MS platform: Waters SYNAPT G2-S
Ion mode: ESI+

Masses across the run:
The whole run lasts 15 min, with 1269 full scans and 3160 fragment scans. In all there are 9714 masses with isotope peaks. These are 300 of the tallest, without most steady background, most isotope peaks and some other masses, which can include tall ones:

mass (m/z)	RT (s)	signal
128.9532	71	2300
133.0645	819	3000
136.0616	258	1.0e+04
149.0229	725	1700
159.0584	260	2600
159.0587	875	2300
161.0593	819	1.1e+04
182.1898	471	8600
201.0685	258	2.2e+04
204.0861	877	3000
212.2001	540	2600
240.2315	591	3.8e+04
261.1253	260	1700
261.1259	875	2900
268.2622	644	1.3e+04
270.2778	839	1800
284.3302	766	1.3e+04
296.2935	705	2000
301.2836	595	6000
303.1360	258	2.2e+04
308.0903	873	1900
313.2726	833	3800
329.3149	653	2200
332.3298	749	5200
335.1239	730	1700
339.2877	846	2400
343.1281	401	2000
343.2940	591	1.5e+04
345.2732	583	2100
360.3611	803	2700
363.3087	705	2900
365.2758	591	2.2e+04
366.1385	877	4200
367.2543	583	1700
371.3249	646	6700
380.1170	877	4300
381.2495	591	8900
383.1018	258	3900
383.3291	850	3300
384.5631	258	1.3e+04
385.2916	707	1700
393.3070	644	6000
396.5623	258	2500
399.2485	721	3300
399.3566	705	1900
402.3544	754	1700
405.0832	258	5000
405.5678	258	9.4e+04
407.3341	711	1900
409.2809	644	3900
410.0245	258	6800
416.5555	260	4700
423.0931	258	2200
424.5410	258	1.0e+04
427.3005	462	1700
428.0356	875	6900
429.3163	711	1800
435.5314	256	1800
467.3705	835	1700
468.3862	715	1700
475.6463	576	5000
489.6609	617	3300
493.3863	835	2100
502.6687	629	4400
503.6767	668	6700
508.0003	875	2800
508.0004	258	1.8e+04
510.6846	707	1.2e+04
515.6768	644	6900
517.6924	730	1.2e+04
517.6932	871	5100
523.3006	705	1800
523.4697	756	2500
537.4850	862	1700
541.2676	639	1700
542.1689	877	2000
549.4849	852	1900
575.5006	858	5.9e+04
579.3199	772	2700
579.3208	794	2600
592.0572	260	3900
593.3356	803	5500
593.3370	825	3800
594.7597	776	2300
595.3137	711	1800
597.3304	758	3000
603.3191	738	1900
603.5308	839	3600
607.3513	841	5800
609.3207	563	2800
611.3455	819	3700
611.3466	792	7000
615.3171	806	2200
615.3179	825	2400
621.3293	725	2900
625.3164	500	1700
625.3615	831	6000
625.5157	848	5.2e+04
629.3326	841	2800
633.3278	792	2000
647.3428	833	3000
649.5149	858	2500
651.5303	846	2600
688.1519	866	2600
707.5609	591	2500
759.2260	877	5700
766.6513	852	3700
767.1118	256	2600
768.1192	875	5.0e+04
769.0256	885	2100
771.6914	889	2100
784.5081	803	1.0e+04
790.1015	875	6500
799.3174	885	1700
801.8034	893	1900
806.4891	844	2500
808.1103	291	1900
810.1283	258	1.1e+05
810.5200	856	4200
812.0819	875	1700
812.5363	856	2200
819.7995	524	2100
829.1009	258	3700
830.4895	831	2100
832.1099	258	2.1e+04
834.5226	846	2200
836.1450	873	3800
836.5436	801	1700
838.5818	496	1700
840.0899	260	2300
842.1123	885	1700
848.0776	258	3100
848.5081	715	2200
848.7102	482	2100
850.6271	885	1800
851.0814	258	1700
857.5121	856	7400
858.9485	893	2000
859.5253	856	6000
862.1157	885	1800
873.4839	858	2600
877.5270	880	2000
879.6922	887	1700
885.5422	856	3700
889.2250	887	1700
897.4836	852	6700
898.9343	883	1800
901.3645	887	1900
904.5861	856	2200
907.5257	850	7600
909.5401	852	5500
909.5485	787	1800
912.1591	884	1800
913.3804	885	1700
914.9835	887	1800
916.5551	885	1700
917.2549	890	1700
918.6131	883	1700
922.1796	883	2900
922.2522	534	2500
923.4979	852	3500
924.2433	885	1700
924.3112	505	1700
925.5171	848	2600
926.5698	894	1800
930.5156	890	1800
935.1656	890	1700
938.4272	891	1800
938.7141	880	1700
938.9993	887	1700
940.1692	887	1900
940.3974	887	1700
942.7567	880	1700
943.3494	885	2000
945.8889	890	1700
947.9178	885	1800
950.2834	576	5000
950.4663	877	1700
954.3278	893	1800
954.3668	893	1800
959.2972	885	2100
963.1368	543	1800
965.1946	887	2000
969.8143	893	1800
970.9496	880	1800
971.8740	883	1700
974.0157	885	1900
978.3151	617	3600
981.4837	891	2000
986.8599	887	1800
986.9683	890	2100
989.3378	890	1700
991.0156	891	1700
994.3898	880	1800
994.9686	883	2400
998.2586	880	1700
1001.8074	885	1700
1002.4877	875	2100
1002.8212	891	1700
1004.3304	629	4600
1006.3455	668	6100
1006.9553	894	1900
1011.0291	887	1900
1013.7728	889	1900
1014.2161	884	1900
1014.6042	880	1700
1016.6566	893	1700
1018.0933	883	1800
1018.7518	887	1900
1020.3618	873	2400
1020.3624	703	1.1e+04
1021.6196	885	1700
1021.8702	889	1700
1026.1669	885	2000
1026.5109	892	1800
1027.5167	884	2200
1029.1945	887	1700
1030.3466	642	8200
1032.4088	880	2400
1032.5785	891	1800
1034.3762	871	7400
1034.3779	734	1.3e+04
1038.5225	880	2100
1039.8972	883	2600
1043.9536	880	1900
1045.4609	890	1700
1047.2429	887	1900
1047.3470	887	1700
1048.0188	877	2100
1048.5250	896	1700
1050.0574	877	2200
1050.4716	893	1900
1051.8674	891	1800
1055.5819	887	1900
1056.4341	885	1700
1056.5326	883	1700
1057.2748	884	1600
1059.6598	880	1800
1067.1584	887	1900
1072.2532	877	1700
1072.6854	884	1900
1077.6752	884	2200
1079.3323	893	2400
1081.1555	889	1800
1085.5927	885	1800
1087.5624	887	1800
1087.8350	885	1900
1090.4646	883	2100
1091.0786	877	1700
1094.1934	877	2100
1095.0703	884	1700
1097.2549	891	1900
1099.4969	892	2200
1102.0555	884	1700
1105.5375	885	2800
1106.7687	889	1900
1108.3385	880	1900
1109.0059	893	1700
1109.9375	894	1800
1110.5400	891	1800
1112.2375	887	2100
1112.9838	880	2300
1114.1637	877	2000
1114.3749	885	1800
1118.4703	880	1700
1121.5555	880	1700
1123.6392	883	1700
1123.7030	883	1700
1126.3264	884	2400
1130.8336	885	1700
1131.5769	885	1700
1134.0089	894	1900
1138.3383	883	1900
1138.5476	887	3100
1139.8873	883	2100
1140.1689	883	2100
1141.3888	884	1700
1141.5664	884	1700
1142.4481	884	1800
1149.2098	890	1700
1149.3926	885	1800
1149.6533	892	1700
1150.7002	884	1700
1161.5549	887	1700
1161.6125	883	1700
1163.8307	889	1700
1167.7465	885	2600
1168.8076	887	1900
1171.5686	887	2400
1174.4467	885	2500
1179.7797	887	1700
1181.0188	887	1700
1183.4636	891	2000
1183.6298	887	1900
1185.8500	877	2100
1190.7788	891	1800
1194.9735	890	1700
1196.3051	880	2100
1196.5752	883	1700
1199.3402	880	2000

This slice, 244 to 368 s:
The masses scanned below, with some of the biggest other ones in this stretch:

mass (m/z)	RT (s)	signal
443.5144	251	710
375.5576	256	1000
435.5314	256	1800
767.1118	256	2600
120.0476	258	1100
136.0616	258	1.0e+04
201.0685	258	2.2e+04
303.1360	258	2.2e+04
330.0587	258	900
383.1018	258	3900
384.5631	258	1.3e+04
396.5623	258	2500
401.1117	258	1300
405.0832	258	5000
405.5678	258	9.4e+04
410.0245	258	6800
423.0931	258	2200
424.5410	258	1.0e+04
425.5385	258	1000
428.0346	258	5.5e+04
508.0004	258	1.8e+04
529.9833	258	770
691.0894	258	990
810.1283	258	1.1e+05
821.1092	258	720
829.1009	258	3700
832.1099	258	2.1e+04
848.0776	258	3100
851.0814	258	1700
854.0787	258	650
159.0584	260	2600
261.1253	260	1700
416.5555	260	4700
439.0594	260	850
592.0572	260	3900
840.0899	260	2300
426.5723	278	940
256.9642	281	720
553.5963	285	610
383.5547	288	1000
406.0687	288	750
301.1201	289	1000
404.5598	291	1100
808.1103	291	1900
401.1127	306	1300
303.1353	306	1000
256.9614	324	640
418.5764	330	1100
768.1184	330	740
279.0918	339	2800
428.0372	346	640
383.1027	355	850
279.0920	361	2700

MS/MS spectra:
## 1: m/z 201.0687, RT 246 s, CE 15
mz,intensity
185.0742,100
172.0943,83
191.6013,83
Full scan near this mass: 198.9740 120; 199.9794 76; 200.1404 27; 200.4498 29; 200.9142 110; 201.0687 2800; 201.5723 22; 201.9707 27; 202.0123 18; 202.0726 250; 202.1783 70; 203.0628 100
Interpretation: Tentative composition C16H9+. May be an in-source fragment. Some main peaks are unassigned, so the spectrum may be mixed.

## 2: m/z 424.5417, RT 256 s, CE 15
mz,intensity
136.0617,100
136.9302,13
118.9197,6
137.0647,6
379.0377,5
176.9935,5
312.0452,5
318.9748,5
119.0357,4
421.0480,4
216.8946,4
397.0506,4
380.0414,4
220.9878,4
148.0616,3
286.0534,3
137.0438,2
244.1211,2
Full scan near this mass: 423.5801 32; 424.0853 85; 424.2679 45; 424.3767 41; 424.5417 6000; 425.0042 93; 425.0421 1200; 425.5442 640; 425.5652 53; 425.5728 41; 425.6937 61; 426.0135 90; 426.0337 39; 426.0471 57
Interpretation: Likely multiply charged ion. This ion alone may not settle the call. Estimated probability 0.90.

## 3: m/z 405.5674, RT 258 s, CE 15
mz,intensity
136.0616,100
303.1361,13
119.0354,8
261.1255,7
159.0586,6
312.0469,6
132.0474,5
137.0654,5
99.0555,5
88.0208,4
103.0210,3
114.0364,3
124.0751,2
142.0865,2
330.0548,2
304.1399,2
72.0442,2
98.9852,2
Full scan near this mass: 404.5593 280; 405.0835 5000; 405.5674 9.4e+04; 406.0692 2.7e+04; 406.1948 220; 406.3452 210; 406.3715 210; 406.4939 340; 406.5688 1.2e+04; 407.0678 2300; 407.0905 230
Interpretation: Likely multiply charged ion. This ion alone may not settle the call. Estimated probability 0.90.

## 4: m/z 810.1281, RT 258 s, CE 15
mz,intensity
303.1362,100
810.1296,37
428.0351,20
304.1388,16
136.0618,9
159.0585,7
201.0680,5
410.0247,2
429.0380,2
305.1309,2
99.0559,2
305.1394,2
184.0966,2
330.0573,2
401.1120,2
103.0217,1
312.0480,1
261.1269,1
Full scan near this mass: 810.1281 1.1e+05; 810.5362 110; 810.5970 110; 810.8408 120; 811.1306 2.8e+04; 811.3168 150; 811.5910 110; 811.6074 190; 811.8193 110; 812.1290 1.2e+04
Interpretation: Acetyl-CoA, C23H38N7O17P3S, [M+H]+, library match (level 2). SMILES CC(=O)SCCNC(=O)CCNC(=O)C(O)C(C)(C)COP(=O)(O)OP(=O)(O)OCC1OC(n2cnc3c(N)ncnc32)C(O)C1OP(=O)(O)O No standard was run, so an isomer is possible. Belongs to Lipids and lipid-like molecules / Fatty Acyls.
Peaks:
- 99.0559 = C4H7N2O+
- 159.0585 = C6H11N2OS+
- 810.1296 = C23H39N7O17P3S+ precursor

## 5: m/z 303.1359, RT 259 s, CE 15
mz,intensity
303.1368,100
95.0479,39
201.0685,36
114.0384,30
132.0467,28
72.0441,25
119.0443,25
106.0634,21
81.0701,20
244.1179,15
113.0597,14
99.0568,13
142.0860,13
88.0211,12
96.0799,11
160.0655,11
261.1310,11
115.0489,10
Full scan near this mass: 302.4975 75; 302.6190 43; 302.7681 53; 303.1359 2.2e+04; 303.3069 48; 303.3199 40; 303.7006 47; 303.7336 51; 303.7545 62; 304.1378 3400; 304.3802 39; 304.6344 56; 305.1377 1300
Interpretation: Appears at about the same time as scan 4, which has this ion among its fragments, so it may be a piece formed before the scan. Going by this scan only: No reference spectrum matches. Candidate ion formulas, none certain: C13H23N2O4S+ 0.19.

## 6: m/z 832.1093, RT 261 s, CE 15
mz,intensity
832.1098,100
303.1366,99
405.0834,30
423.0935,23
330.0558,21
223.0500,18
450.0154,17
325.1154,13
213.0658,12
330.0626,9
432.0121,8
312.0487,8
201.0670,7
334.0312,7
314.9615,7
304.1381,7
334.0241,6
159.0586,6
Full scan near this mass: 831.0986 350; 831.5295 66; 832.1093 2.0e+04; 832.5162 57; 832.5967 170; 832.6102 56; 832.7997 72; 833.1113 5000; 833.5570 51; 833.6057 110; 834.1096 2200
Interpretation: Elutes with scan 4, and together they fit one molecule, C23H38N7O17P3S, as [M+H]+ there and [M+Na]+ here. Acetyl-CoA, CC(=O)SCCNC(=O)CCNC(=O)C(O)C(C)(C)COP(=O)(O)OP(=O)(O)OCC1OC(n2cnc3c(N)ncnc32)C(O)C1OP(=O)(O)O or a close isomer (C23H38N7O17P3S, [M+Na]+). Estimated probability 0.98. Likely class: Fatty Acyls.
Possible structures for C23H38N7O17P3S [M+Na]+ (probability):
- Acetyl-CoA, CC(=O)SCCNC(=O)CCNC(=O)C(O)C(C)(C)COP(=O)(O)OP(=O)(O)OCC1OC(n2cnc3c(N)ncnc32)C(O)C1OP(=O)(O)O: 0.42
- CC(=O)SCCNC(=O)CCNC(=O)C(O)C(C)(C)COP(=O)(O)OP(=O)(O)OCC1OC(n2cnc3c(N)ncnc32)C(OP(=O)(O)O)C1O: 0.06
- none of these: 0.52

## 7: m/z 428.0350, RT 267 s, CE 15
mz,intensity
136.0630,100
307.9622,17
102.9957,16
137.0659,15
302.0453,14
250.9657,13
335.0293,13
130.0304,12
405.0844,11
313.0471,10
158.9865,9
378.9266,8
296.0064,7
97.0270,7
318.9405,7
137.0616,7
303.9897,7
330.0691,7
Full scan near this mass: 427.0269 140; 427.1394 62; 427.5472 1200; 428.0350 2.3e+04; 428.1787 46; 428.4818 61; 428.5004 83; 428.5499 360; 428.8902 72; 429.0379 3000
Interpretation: Comes out with scan 4, whose fragments include this mass, so it may be a piece broken off in the ion source. From this scan alone: Adenosine 3',5'-diphosphate, Nc1ncnc2c1ncn2C1OC(COP(=O)(O)O)C(OP(=O)(O)O)C1O or a close isomer (C10H15N5O10P2, [M+H]+). Estimated probability 0.93.
Peaks:
- 97.0270 = C5H5O2+
- 313.0471 = C7H15N4O6P2+

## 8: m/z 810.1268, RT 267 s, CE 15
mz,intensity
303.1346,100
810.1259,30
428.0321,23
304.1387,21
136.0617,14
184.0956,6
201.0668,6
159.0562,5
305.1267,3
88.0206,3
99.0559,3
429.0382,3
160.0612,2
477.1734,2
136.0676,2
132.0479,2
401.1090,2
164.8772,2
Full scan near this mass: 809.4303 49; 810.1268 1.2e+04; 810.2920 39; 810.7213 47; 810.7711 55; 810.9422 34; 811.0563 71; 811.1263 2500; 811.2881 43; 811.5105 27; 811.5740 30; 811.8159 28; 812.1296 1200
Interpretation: [M+H]+, C23H38N7O17P3S, CC(=O)SCCNC(=O)CCNC(=O)C(O)C(C)(C)COP(=O)(O)OP(=O)(O)OCC1OC(n2cnc3c(N)ncnc32)C(O)C1OP(=O)(O)O, Acetyl-CoA [level 2]. Compound class: Lipids and lipid-like molecules > Fatty Acyls.
Peaks:
- 99.0559 = C4H7N2O+
- 810.1259 = C23H39N7O17P3S+ precursor

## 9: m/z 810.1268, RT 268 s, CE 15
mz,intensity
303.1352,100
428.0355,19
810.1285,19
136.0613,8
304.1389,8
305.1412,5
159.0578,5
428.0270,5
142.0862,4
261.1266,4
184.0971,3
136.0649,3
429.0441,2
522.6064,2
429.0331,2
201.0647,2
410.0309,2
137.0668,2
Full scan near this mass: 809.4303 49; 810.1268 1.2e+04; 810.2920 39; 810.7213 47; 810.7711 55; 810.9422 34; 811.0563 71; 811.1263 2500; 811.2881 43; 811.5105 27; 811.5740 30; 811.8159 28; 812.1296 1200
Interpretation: [M+H]+ of Acetyl-CoA (C23H38N7O17P3S); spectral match. CC(=O)SCCNC(=O)CCNC(=O)C(O)C(C)(C)COP(=O)(O)OP(=O)(O)OCC1OC(n2cnc3c(N)ncnc32)C(O)C1OP(=O)(O)O. Class: Lipids and lipid-like molecules > Fatty Acyls.

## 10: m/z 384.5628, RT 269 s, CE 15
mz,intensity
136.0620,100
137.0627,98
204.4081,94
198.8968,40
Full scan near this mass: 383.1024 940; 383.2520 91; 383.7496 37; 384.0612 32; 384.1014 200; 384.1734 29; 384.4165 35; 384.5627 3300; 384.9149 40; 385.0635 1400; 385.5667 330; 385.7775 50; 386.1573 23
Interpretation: Likely multiply charged ion. This ion alone may not settle the call. Estimated probability 0.90.

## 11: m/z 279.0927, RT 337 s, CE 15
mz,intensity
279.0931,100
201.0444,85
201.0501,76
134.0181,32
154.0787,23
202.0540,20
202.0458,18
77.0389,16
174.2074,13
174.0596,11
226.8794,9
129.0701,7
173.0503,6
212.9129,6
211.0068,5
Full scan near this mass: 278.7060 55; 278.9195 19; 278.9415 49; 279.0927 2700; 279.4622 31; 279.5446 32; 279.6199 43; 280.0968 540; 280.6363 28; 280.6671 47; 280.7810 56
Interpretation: Likely Triphenylphosphine oxide, O=P(c1ccccc1)(c1ccccc1)c1ccccc1 (C18H15OP, [M+H]+).

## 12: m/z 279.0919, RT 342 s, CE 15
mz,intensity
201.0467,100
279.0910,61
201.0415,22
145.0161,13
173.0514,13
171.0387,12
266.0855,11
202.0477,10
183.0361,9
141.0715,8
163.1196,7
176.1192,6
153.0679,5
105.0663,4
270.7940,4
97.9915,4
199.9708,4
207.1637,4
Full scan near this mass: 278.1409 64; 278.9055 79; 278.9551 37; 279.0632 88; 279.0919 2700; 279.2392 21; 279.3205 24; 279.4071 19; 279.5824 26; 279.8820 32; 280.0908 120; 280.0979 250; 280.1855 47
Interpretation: [M+H]+ of C18H15OP; best candidate, uncertain: Triphenylphosphine oxide, O=P(c1ccccc1)(c1ccccc1)c1ccccc1. Estimated probability 0.67. Likely class: Benzene and substituted derivatives. This scan alone may not settle the call.
Peaks:
- 201.0467 = C12H10OP+
- 279.0910 = C18H16OP+ precursor
Possible structures for C18H15OP [M+H]+ (probability):
- Triphenylphosphine oxide, O=P(c1ccccc1)(c1ccccc1)c1ccccc1: 0.67
- none of these: 0.33

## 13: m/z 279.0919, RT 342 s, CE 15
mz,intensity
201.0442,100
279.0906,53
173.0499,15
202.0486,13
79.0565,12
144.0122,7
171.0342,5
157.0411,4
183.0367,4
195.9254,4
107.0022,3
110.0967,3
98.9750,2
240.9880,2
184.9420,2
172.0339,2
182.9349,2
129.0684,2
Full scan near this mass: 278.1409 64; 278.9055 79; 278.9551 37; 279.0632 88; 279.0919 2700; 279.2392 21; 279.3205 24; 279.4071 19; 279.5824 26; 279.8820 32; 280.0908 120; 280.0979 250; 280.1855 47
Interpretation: [M+H]+ of C18H15OP; best candidate, uncertain: Triphenylphosphine oxide, O=P(c1ccccc1)(c1ccccc1)c1ccccc1. Estimated probability 0.70. Likely class: Benzene and substituted derivatives.
Peaks:
- 201.0442 = C12H10OP+
- 279.0906 = C18H16OP+ precursor
Possible structures for C18H15OP [M+H]+ (probability):
- Triphenylphosphine oxide, O=P(c1ccccc1)(c1ccccc1)c1ccccc1: 0.70
- none of these: 0.30

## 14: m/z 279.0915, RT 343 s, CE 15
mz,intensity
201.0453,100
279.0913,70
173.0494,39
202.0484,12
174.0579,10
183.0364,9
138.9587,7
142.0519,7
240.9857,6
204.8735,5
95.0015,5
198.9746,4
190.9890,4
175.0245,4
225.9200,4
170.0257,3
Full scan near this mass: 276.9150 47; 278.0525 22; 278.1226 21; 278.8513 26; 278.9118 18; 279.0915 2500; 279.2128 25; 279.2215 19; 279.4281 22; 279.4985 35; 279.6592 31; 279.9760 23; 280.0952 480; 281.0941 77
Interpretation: [M+H]+ of C18H15OP; best candidate, uncertain: Triphenylphosphine oxide, O=P(c1ccccc1)(c1ccccc1)c1ccccc1. Estimated probability 0.69. Likely class: Benzene and substituted derivatives.
Peaks:
- 201.0453 = C12H10OP+
- 279.0913 = C18H16OP+ precursor
Possible structures for C18H15OP [M+H]+ (probability):
- Triphenylphosphine oxide, O=P(c1ccccc1)(c1ccccc1)c1ccccc1: 0.69
- none of these: 0.31

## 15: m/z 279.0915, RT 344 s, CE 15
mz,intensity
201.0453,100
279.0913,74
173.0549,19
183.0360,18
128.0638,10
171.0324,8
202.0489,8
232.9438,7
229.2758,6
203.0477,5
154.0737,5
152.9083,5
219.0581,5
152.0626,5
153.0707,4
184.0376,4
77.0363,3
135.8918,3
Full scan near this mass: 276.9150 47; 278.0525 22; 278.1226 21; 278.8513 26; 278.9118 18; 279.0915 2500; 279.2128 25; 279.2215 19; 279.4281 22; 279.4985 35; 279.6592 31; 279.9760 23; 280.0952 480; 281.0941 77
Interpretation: Likely Triphenylphosphine oxide, O=P(c1ccccc1)(c1ccccc1)c1ccccc1 (C18H15OP, [M+H]+). Estimated probability 0.90. Likely class: Benzene and substituted derivatives.
Peaks:
- 201.0453 = C12H10OP+
- 279.0913 = C18H16OP+ precursor
Possible structures for C18H15OP [M+H]+ (probability):
- Triphenylphosphine oxide, O=P(c1ccccc1)(c1ccccc1)c1ccccc1: 0.90
- none of these: 0.10

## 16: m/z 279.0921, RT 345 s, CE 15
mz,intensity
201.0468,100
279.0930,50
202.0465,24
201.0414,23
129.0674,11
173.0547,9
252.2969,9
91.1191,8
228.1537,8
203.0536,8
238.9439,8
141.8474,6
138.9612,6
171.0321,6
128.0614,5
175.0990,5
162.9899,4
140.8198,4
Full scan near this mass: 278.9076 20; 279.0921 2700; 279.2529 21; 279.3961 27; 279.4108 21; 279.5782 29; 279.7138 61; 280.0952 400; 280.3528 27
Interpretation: Likely Triphenylphosphine oxide, O=P(c1ccccc1)(c1ccccc1)c1ccccc1 (C18H15OP, [M+H]+). Estimated probability 0.85. Likely class: Benzene and substituted derivatives. This scan alone may not settle the call.
Peaks:
- 201.0468 = C12H10OP+
- 279.0930 = C18H16OP+ precursor
Possible structures for C18H15OP [M+H]+ (probability):
- Triphenylphosphine oxide, O=P(c1ccccc1)(c1ccccc1)c1ccccc1: 0.85
- none of these: 0.15

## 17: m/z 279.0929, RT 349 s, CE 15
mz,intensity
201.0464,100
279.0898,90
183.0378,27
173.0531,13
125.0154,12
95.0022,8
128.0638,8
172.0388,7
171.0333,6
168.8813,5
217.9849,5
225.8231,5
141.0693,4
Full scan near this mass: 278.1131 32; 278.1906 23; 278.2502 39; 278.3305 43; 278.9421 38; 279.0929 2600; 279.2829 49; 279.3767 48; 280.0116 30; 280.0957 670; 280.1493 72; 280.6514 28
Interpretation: Best structure, with high confidence: Triphenylphosphine oxide, O=P(c1ccccc1)(c1ccccc1)c1ccccc1 (C18H15OP, [M+H]+). Estimated probability 0.93. Likely class: Benzene and substituted derivatives. This scan alone may not settle the call.
Peaks:
- 125.0154 = C6H6OP+
- 201.0464 = C12H10OP+
- 279.0898 = C18H16OP+ precursor
Possible structures for C18H15OP [M+H]+ (probability):
- Triphenylphosphine oxide, O=P(c1ccccc1)(c1ccccc1)c1ccccc1: 0.93
- none of these: 0.07

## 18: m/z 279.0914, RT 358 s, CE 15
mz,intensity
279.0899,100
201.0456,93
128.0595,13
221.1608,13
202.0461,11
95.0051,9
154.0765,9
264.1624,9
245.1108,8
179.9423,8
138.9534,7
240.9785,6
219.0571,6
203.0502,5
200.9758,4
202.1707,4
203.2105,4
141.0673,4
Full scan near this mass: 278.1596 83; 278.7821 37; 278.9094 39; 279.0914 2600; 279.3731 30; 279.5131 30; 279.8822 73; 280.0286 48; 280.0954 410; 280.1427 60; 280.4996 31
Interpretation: Likely Triphenylphosphine oxide, O=P(c1ccccc1)(c1ccccc1)c1ccccc1 (C18H15OP, [M+H]+). Estimated probability 0.87. Likely class: Benzene and substituted derivatives.
Peaks:
- 201.0456 = C12H10OP+
- 279.0899 = C18H16OP+ precursor
Possible structures for C18H15OP [M+H]+ (probability):
- Triphenylphosphine oxide, O=P(c1ccccc1)(c1ccccc1)c1ccccc1: 0.87
- none of these: 0.13

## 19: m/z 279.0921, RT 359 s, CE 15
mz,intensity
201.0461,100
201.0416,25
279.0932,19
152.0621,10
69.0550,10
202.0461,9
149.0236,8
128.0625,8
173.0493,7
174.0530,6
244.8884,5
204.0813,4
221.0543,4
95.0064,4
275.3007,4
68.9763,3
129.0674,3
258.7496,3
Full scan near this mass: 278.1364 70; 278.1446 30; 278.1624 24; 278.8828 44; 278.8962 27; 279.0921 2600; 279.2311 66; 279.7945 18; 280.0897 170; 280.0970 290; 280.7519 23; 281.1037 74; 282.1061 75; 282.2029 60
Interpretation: [M+H]+ of C18H15OP; best candidate, uncertain: Triphenylphosphine oxide, O=P(c1ccccc1)(c1ccccc1)c1ccccc1. Estimated probability 0.70. Likely class: Benzene and substituted derivatives. This scan alone may not settle the call.
Peaks:
- 201.0461 = C12H10OP+
- 279.0932 = C18H16OP+ precursor
Possible structures for C18H15OP [M+H]+ (probability):
- Triphenylphosphine oxide, O=P(c1ccccc1)(c1ccccc1)c1ccccc1: 0.70
- none of these: 0.30

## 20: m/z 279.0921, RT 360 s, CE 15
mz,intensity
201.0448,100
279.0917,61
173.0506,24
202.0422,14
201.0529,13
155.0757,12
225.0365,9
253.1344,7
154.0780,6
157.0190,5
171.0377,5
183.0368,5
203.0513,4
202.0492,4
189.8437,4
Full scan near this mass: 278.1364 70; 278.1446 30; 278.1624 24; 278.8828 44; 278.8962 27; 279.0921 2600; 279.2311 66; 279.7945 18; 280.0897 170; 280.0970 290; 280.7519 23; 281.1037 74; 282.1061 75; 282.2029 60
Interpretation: Likely Triphenylphosphine oxide, O=P(c1ccccc1)(c1ccccc1)c1ccccc1 (C18H15OP, [M+H]+). Estimated probability 0.71. Likely class: Benzene and substituted derivatives.
Peaks:
- 201.0448 = C12H10OP+
- 279.0917 = C18H16OP+ precursor
Possible structures for C18H15OP [M+H]+ (probability):
- Triphenylphosphine oxide, O=P(c1ccccc1)(c1ccccc1)c1ccccc1: 0.71
- none of these: 0.29

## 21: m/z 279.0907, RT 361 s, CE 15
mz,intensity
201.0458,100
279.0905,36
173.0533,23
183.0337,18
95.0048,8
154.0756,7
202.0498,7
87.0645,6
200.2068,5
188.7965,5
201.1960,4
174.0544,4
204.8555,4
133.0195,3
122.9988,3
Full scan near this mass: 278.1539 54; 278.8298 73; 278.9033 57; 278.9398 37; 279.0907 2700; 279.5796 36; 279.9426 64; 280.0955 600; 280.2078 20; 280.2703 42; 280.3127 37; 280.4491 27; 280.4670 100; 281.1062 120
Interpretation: [M+H]+ of C18H15OP; best candidate, uncertain: Triphenylphosphine oxide, O=P(c1ccccc1)(c1ccccc1)c1ccccc1. Estimated probability 0.68. Likely class: Benzene and substituted derivatives. This scan alone may not settle the call.
Peaks:
- 201.0458 = C12H10OP+
- 279.0905 = C18H16OP+ precursor
Possible structures for C18H15OP [M+H]+ (probability):
- Triphenylphosphine oxide, O=P(c1ccccc1)(c1ccccc1)c1ccccc1: 0.68
- 5-phenyl-8,9-dihydrobenzo[b]phosphindole 5-oxide, O=P1(c2ccccc2)C2=C(CCC=C2)c2ccccc21: 0.03
- none of these: 0.29

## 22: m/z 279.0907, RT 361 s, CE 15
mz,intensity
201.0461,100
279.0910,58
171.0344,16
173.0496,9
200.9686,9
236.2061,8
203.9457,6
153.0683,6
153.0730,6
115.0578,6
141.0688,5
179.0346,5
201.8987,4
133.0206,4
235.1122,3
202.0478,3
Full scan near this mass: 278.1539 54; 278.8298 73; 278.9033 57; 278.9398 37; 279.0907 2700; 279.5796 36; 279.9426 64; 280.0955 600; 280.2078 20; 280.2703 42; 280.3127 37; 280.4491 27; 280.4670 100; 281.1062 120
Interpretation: Likely Triphenylphosphine oxide, O=P(c1ccccc1)(c1ccccc1)c1ccccc1 (C18H15OP, [M+H]+). Estimated probability 0.71. Likely class: Benzene and substituted derivatives.
Peaks:
- 201.0461 = C12H10OP+
- 279.0910 = C18H16OP+ precursor
Possible structures for C18H15OP [M+H]+ (probability):
- Triphenylphosphine oxide, O=P(c1ccccc1)(c1ccccc1)c1ccccc1: 0.71
- none of these: 0.29

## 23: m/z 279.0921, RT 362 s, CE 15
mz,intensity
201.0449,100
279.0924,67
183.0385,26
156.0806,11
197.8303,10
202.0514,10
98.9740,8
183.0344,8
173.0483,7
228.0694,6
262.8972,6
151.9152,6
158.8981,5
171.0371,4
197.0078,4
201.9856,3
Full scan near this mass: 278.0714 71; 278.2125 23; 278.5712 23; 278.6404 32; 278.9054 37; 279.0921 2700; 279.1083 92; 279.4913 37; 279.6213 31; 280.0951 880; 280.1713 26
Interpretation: [M+H]+ of C18H15OP; best candidate, uncertain: Triphenylphosphine oxide, O=P(c1ccccc1)(c1ccccc1)c1ccccc1. Estimated probability 0.68. Likely class: Benzene and substituted derivatives. This scan alone may not settle the call.
Peaks:
- 201.0449 = C12H10OP+
- 279.0924 = C18H16OP+ precursor
Possible structures for C18H15OP [M+H]+ (probability):
- Triphenylphosphine oxide, O=P(c1ccccc1)(c1ccccc1)c1ccccc1: 0.68
- 5-phenyl-8,9-dihydrobenzo[b]phosphindole 5-oxide, O=P1(c2ccccc2)C2=C(CCC=C2)c2ccccc21: 0.03
- none of these: 0.29

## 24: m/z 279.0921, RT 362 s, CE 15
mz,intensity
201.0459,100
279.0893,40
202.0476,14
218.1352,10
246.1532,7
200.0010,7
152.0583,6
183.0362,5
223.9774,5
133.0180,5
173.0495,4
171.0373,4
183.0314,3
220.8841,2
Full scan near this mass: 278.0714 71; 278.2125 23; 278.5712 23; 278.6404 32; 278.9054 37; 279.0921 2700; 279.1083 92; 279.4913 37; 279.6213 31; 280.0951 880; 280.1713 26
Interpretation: Likely Triphenylphosphine oxide, O=P(c1ccccc1)(c1ccccc1)c1ccccc1 (C18H15OP, [M+H]+). Estimated probability 0.71. Likely class: Benzene and substituted derivatives.
Peaks:
- 201.0459 = C12H10OP+
- 279.0893 = C18H16OP+ precursor
Possible structures for C18H15OP [M+H]+ (probability):
- Triphenylphosphine oxide, O=P(c1ccccc1)(c1ccccc1)c1ccccc1: 0.71
- none of these: 0.29

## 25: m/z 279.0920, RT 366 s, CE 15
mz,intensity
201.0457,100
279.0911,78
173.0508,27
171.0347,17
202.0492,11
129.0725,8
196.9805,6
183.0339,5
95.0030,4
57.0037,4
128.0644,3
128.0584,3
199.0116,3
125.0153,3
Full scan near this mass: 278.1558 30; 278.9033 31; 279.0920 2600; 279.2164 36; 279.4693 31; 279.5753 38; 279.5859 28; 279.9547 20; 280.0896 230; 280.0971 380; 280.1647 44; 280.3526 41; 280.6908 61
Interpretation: Likely Triphenylphosphine oxide, O=P(c1ccccc1)(c1ccccc1)c1ccccc1 (C18H15OP, [M+H]+). Estimated probability 0.71. Likely class: Benzene and substituted derivatives.
Peaks:
- 201.0457 = C12H10OP+
- 279.0911 = C18H16OP+ precursor
Possible structures for C18H15OP [M+H]+ (probability):
- Triphenylphosphine oxide, O=P(c1ccccc1)(c1ccccc1)c1ccccc1: 0.71
- none of these: 0.29

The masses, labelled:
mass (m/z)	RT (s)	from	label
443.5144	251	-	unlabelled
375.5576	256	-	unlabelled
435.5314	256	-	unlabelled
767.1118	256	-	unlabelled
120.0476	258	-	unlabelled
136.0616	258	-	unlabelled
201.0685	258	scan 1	tentatively C16H9+ (the spectrum may be mixed)
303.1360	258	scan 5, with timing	probably an in-source fragment of the molecule that gives 810.1283 (putatively Acetyl-CoA)
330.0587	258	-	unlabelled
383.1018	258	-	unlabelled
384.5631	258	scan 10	probably a multiply charged ion
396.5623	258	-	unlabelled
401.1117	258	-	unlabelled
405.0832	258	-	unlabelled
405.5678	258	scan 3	probably a multiply charged ion
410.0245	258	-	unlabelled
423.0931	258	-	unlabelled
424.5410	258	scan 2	probably a multiply charged ion
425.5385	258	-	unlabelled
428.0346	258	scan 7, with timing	Adenosine 3',5'-diphosphate or an isomer, C10H15N5O10P2 [M+H]+, though it may just be an in-source fragment of the molecule that gives 810.1283 (putatively Acetyl-CoA)
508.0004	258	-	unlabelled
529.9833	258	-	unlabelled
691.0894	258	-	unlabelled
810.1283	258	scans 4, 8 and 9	putatively Acetyl-CoA, C23H38N7O17P3S [M+H]+
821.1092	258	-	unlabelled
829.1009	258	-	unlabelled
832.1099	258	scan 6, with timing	probably [M+Na]+ of the molecule that gives 810.1283 (putatively Acetyl-CoA)
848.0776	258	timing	probably [M+K]+ of the molecule that gives 810.1283 (putatively Acetyl-CoA)
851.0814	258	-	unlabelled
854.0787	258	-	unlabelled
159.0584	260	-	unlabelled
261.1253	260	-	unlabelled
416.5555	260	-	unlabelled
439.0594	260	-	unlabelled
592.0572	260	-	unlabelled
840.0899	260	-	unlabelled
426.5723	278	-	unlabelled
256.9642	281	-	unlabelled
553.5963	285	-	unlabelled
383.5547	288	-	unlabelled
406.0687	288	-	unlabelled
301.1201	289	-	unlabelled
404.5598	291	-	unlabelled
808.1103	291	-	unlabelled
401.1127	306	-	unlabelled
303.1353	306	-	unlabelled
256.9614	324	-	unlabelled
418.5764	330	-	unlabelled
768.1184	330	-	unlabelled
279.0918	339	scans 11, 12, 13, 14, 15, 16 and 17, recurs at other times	likely Triphenylphosphine oxide, C18H15OP [M+H]+, usually a lab contaminant (perhaps background, or a peak's tail)
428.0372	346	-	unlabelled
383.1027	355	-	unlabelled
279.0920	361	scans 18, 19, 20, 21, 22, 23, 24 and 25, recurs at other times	likely Triphenylphosphine oxide, C18H15OP [M+H]+, usually a lab contaminant (perhaps background, or a peak's tail)

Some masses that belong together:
- At 258 s, 4 masses probably come from one molecule, putatively Acetyl-CoA (C23H38N7O17P3S): 810.1283 [M+H]+, 832.1099 [M+Na]+, 848.0776 [M+K]+ and 303.1360 fragment.